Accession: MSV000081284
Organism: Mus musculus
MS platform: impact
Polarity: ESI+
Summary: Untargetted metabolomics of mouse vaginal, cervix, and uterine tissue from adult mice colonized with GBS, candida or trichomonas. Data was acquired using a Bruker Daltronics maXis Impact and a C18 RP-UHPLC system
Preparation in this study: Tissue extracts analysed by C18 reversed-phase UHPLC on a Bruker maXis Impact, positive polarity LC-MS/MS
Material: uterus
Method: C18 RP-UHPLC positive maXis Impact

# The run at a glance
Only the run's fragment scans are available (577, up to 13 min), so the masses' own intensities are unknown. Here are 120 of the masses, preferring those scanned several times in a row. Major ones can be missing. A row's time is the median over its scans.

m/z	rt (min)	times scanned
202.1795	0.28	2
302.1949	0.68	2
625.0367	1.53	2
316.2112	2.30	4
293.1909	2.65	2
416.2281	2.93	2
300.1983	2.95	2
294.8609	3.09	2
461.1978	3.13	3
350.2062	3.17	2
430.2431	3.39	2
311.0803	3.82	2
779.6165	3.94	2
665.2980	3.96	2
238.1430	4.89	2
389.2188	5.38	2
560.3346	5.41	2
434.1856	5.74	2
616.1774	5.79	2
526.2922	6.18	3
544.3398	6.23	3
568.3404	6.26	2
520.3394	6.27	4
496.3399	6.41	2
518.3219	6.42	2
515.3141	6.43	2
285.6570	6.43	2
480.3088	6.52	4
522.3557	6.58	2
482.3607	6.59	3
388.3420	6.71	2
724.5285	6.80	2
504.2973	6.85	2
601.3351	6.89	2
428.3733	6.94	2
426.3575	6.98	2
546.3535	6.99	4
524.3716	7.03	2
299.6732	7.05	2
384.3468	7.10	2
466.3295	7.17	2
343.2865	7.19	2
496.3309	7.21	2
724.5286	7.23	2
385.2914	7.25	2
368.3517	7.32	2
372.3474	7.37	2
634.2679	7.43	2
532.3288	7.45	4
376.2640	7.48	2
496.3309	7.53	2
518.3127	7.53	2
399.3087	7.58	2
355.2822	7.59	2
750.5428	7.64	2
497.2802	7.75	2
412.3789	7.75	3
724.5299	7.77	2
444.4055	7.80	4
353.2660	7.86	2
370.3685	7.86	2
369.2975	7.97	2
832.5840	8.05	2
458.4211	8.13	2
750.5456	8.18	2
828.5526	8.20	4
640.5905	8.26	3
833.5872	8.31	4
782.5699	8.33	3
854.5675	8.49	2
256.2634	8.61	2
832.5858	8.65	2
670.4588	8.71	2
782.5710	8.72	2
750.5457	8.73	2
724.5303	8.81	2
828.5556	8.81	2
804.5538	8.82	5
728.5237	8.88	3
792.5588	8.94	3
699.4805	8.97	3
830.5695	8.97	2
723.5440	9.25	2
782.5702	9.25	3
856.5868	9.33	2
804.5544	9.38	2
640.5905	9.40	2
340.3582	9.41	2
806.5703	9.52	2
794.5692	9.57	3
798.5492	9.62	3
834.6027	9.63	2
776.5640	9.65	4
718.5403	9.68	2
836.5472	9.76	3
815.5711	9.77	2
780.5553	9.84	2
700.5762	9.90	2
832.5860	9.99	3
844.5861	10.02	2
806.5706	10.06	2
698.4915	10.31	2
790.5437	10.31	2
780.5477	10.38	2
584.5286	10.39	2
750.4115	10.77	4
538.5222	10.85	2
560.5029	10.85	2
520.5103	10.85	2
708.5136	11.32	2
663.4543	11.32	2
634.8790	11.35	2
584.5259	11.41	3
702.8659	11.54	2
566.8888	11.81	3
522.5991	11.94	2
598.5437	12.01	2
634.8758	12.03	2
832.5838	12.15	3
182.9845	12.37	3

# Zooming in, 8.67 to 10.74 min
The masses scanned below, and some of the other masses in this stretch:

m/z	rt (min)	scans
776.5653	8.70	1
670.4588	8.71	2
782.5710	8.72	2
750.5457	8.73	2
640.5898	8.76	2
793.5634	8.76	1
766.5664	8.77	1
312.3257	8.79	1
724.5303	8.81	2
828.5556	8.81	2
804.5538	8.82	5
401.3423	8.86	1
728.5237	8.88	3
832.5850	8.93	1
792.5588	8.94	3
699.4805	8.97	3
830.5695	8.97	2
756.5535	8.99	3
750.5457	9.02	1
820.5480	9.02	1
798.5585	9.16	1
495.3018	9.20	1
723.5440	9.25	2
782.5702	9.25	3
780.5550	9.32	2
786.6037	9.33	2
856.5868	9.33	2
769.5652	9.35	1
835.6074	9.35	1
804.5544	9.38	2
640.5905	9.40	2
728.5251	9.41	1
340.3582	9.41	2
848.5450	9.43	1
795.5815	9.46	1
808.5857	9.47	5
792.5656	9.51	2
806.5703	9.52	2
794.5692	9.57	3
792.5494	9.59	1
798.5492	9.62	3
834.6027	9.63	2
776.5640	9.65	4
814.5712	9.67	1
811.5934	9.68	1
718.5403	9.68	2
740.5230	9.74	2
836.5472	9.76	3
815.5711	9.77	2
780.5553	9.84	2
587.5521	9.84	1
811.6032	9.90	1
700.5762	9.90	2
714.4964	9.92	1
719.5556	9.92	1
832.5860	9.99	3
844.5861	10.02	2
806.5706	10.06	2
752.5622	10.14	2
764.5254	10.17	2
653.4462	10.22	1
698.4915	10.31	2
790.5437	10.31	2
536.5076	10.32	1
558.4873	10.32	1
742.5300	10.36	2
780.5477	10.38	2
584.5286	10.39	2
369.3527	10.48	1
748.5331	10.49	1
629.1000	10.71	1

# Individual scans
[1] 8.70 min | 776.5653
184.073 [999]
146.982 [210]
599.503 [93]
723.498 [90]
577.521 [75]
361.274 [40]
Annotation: Best ion formula, uncertain: C45H79NO7P+.
Peak assignments:
- m/z 599.503 C39H67O4+
- m/z 577.521 C37H69O4+
- m/z 361.274 C23H37O3+

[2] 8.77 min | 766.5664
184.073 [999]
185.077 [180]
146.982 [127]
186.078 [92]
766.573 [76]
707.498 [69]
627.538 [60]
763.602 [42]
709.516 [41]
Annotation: C40H81NO10P+; most likely C40H80NO10P as [M+H]+. No structure assigned.

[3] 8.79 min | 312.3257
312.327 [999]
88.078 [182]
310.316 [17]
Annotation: The ion is C20H42NO+. A better scan would help confirm this.

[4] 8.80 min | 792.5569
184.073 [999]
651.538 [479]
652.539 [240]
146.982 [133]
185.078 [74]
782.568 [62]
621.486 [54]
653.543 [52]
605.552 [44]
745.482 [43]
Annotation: Best ion formula, uncertain: C45H79NO8P+. A better scan would help confirm this.
Peak assignments:
- m/z 652.539 C39H75NO4P+
- m/z 651.538 C43H71O4+
- m/z 605.552 C39H73O4+

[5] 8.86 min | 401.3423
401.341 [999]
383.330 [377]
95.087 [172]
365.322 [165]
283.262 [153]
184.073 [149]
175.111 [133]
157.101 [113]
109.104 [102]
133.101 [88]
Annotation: Precursor loses H2O to 383.330, 2 H2O to 365.322. Formula candidates: C27H45O2+, score 0.94. Assuming C27H45O2+: peaks explained: 383.330 C27H43O+, 365.322 C27H41+, 283.262 C18H35O2+, 175.111 C12H15O+, 157.101 C12H13+, 133.101 C10H13+, 95.087 C7H11+. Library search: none.

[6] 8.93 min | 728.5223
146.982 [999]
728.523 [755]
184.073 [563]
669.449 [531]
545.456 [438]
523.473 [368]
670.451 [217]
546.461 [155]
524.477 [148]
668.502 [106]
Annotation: C38H76NNaO8P+; most likely C38H76NO8P as [M+Na]+. No structure assigned.
Peak assignments:
- m/z 728.523 C38H76NNaO8P+ (precursor)
- m/z 669.449 C35H67NaO8P+ (loss of C3H9N)
- m/z 146.982 C2H5NaO4P+

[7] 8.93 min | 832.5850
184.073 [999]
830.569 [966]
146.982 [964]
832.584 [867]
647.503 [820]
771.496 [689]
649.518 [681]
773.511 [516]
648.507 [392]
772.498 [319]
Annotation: Tentatively the lipid PC 40:7 (C48H82NO8P, [M+H]+). A better scan would help confirm this.
Peak assignments:
- m/z 832.584 C48H83NO8P+ (precursor)
- m/z 773.511 C45H74O8P+ (loss of C3H9N)

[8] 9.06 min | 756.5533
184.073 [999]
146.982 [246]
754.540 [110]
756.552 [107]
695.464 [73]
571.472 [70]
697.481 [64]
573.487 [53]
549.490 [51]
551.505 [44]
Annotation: C42H79NO8P+; most likely C42H78NO8P as [M+H]+. No structure assigned. Likely class: Glycerophospholipids.
Peak assignments:
- m/z 756.552 C42H79NO8P+ (precursor)
- m/z 697.481 C39H70O8P+ (loss of C3H9N)
- m/z 573.487 C37H65O4+
- m/z 571.472 C37H63O4+
- m/z 551.505 C35H67O4+
- m/z 549.490 C35H65O4+

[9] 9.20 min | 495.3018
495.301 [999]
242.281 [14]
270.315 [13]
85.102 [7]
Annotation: The ion is C29H45NaO3P+. This ion alone may not settle the call.

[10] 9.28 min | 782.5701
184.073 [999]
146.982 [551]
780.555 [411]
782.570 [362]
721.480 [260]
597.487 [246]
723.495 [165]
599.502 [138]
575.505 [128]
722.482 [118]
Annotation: Best ion formula, uncertain: C42H82NNaO8P+. Likely class: Glycerophospholipids.
Peak assignments:
- m/z 782.570 C42H82NNaO8P+ (precursor)
- m/z 723.495 C39H73NaO8P+ (loss of C3H9N)
- m/z 146.982 C2H5NaO4P+

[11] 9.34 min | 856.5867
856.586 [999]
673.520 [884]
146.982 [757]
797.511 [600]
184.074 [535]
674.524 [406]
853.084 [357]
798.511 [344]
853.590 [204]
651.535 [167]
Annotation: Tentatively the lipid PC 40:6 (C48H84NO8P, [M+Na]+).
Peak assignments:
- m/z 798.511 C44H74NNaO8P+ (loss of C4H10)
- m/z 797.511 C45H75NaO8P+ (loss of C3H9N)
- m/z 146.982 C2H5NaO4P+

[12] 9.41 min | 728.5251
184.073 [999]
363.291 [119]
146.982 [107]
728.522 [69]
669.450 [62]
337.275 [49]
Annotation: C40H75NO8P+; most likely C40H74NO8P as [M+H]+. No structure assigned. Likely class: Glycerophospholipids.
Peak assignments:
- m/z 728.522 C40H75NO8P+ (precursor)
- m/z 669.450 C37H66O8P+ (loss of C3H9N)
- m/z 363.291 C23H39O3+
- m/z 337.275 C21H37O3+

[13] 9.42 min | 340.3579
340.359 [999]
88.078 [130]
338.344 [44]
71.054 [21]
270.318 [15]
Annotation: The ion is C22H46NO+. A better scan would help confirm this.

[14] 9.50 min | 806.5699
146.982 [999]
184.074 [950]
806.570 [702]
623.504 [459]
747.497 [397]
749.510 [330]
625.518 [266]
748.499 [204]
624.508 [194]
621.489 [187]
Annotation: The ion is C46H81NO8P+. Likely class: Glycerophospholipids.
Peak assignments:
- m/z 806.570 C46H81NO8P+ (precursor)
- m/z 749.510 C43H74O8P+ (loss of C3H7N)
- m/z 748.499 C42H71NO8P+ (loss of C4H10)
- m/z 747.497 C43H72O8P+ (loss of C3H9N)

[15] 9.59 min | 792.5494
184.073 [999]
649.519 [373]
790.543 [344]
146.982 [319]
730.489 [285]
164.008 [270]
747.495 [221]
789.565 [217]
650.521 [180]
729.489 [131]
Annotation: Best ion formula, uncertain: C45H79NO8P+. A better scan would help confirm this.
Peak assignments:
- m/z 747.495 C43H72O8P+ (loss of C2H7N)
- m/z 729.489 C43H70O7P+

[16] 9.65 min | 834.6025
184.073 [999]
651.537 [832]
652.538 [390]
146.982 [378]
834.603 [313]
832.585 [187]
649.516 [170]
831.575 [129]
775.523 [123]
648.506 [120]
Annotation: Tentatively the lipid PC 40:6 (C48H84NO8P, [M+H]+). A better scan would help confirm this.
Peak assignments:
- m/z 834.603 C48H85NO8P+ (precursor)
- m/z 775.523 C45H76O8P+ (loss of C3H9N)

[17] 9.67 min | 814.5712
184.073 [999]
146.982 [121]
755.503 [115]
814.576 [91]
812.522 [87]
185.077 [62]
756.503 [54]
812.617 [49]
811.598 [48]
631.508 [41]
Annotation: Best ion formula, uncertain: C46H82NNaO7P+. This ion alone may not settle the call.
Peak assignments:
- m/z 814.576 C46H82NNaO7P+ (precursor)
- m/z 755.503 C43H73NaO7P+ (loss of C3H9N)
- m/z 146.982 C2H5NaO4P+

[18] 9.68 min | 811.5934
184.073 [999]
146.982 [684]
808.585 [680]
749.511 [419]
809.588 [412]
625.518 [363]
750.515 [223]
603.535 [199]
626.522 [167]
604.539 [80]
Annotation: Best ion formula, uncertain: C45H84N2O8P+. This ion alone may not settle the call.

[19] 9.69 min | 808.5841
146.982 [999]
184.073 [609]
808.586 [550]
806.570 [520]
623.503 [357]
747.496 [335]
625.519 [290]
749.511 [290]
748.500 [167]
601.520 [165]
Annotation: Best ion formula, uncertain: C44H84NNaO8P+. Likely class: Glycerophospholipids.
Peak assignments:
- m/z 808.586 C44H84NNaO8P+ (precursor)
- m/z 749.511 C41H75NaO8P+ (loss of C3H9N)
- m/z 146.982 C2H5NaO4P+

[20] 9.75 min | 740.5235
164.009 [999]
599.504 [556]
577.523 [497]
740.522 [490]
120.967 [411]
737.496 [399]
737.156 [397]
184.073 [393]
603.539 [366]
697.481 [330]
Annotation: Best ion formula, uncertain: C39H76NNaO8P+.
Peak assignments:
- m/z 740.522 C39H76NNaO8P+ (precursor)
- m/z 697.481 C37H71NaO8P+ (loss of C2H5N)
- m/z 599.504 C37H68NaO4+
- m/z 577.523 C37H69O4+
- m/z 164.009 C2H8NNaO4P+

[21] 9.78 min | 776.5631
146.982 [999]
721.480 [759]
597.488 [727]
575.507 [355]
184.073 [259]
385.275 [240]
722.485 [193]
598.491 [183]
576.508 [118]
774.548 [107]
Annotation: Best ion formula, uncertain: C45H79NO7P+.

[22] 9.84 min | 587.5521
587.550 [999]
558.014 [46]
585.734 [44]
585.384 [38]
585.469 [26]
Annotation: Best ion formula, uncertain: C36H72N2NaO2+. This ion alone may not settle the call.

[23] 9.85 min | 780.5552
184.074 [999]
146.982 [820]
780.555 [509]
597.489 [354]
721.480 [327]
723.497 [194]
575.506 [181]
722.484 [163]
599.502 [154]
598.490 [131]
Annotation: Best ion formula, uncertain: C42H80NNaO8P+.
Peak assignments:
- m/z 780.555 C42H80NNaO8P+ (precursor)
- m/z 723.497 C39H73NaO8P+ (loss of C3H7N)
- m/z 721.480 C39H71NaO8P+ (loss of C3H9N)
- m/z 146.982 C2H5NaO4P+

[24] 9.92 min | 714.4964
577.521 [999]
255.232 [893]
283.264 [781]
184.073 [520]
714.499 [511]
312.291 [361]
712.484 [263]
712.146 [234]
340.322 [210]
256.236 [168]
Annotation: Formula candidates: C42H68NO8+, score 0.18. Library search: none.

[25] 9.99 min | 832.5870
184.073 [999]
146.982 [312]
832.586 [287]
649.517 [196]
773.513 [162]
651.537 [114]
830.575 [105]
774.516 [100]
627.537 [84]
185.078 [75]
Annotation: Best ion formula, uncertain: C46H84NNaO8P+. Likely class: Glycerophospholipids.
Peak assignments:
- m/z 832.586 C46H84NNaO8P+ (precursor)
- m/z 773.513 C43H75NaO8P+ (loss of C3H9N)
- m/z 146.982 C2H5NaO4P+

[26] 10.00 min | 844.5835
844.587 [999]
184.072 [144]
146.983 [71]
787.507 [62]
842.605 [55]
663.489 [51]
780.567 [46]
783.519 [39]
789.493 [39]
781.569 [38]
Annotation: Best ion formula, uncertain: C47H84NNaO8P+. A better scan would help confirm this.
Peak assignments:
- m/z 844.587 C47H84NNaO8P+ (precursor)
- m/z 780.567 C46H80NNaO5P+ (loss of CH2O2 + H2O)
- m/z 146.983 C2H5NaO4P+

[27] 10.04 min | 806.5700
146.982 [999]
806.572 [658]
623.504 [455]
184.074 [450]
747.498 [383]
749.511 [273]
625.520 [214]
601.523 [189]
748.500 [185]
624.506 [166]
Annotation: The ion is C46H81NO8P+.
Peak assignments:
- m/z 806.572 C46H81NO8P+ (precursor)
- m/z 749.511 C43H74O8P+ (loss of C3H7N)
- m/z 747.498 C43H72O8P+ (loss of C3H9N)
- m/z 601.523 C39H69O4+

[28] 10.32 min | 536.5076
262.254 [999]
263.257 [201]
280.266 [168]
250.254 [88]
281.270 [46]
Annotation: Tentatively the lipid Cer 34:2;O2 (C34H65NO3, [M+H]+).
Peak assignments:
- m/z 280.266 C18H34NO+
- m/z 262.254 C18H32N+
- m/z 250.254 C17H32N+

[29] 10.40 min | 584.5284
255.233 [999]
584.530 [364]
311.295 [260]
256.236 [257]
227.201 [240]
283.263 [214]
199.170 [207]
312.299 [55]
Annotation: Formula candidates: C35H70NO5+, score 0.33. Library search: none.

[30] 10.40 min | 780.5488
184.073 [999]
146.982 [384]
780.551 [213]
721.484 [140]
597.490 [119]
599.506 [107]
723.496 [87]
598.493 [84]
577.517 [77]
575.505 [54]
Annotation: Best ion formula, uncertain: C42H80NNaO8P+.
Peak assignments:
- m/z 780.551 C42H80NNaO8P+ (precursor)
- m/z 723.496 C39H73NaO8P+ (loss of C3H7N)
- m/z 721.484 C39H71NaO8P+ (loss of C3H9N)
- m/z 146.982 C2H5NaO4P+

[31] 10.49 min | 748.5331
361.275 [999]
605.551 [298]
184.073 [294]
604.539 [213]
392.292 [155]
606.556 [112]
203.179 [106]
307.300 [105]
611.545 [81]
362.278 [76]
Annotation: Best ion formula, uncertain: C43H75NO7P+. Likely class: Glycerophospholipids. A better scan would help confirm this.
Peak assignments:
- m/z 611.545 C41H71O3+
- m/z 605.551 C39H73O4+
- m/z 392.292 C20H43NO4P+
- m/z 361.275 C23H37O3+
- m/z 307.300 C21H39O+
- m/z 203.179 C15H23+

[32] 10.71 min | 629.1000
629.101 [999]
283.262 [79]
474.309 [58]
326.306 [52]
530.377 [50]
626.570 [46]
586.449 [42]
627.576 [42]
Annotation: Likely inorganic or metal-containing ion. A better scan would help confirm this.

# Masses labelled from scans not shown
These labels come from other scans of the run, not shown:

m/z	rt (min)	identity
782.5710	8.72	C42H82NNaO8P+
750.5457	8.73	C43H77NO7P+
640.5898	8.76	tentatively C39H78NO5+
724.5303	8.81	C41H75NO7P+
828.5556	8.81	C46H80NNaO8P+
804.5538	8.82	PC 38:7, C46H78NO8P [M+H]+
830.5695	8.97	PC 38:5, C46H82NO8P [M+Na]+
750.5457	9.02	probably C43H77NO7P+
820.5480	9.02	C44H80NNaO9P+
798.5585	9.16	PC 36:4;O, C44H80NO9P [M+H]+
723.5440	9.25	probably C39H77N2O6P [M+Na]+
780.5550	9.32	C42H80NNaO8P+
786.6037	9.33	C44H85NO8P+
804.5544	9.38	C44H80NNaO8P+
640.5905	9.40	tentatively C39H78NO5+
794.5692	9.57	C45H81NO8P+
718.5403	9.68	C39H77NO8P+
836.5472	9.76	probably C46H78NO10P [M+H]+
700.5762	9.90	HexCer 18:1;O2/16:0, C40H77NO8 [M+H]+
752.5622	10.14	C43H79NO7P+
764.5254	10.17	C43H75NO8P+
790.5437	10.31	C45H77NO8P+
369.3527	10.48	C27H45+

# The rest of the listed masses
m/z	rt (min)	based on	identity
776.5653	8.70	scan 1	tentatively C45H79NO7P+
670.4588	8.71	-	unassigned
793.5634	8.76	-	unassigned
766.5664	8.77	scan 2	probably C40H80NO10P [M+H]+
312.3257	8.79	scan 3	probably C20H42NO+
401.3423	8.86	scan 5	unassigned
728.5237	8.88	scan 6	probably C38H76NO8P [M+Na]+
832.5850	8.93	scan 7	tentatively PC 40:7, C48H82NO8P [M+H]+
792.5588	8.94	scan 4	tentatively C45H79NO8P+
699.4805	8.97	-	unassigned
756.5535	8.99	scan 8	probably C42H78NO8P [M+H]+
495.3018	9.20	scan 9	probably C29H45NaO3P+
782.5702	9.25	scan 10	tentatively C42H82NNaO8P+
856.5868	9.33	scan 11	tentatively PC 40:6, C48H84NO8P [M+Na]+
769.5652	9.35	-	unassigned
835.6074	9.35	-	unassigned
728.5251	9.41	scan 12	probably C40H74NO8P [M+H]+
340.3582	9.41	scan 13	probably C22H46NO+
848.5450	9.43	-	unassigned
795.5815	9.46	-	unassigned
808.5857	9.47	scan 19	tentatively C44H84NNaO8P+
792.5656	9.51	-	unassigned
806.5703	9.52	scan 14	C46H81NO8P+
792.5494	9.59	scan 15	tentatively C45H79NO8P+
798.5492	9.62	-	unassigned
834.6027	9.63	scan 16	tentatively PC 40:6, C48H84NO8P [M+H]+
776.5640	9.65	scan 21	tentatively C45H79NO7P+
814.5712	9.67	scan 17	tentatively C46H82NNaO7P+
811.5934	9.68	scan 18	tentatively C45H84N2O8P+
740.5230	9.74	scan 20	tentatively C39H76NNaO8P+
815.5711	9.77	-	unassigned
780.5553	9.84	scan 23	tentatively C42H80NNaO8P+
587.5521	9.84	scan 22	tentatively C36H72N2NaO2+
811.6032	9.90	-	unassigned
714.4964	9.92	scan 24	unassigned
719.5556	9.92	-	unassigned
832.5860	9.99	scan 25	tentatively C46H84NNaO8P+
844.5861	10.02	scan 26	tentatively C47H84NNaO8P+
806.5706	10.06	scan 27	C46H81NO8P+
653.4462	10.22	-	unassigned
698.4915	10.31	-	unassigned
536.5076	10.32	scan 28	tentatively Cer 34:2;O2, C34H65NO3 [M+H]+
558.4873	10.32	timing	probably [M+Na]+ of the molecule that gives 536.5076 (tentatively Cer 34:2;O2)
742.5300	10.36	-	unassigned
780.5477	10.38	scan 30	tentatively C42H80NNaO8P+
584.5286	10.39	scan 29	unassigned
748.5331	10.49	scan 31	tentatively C43H75NO7P+
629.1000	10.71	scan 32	probably an inorganic or metal-containing ion

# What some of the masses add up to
- At 10.32 min, 2 masses probably come from one molecule, tentatively Cer 34:2;O2 (C34H65NO3): 536.5076 [M+H]+ and 558.4873 [M+Na]+.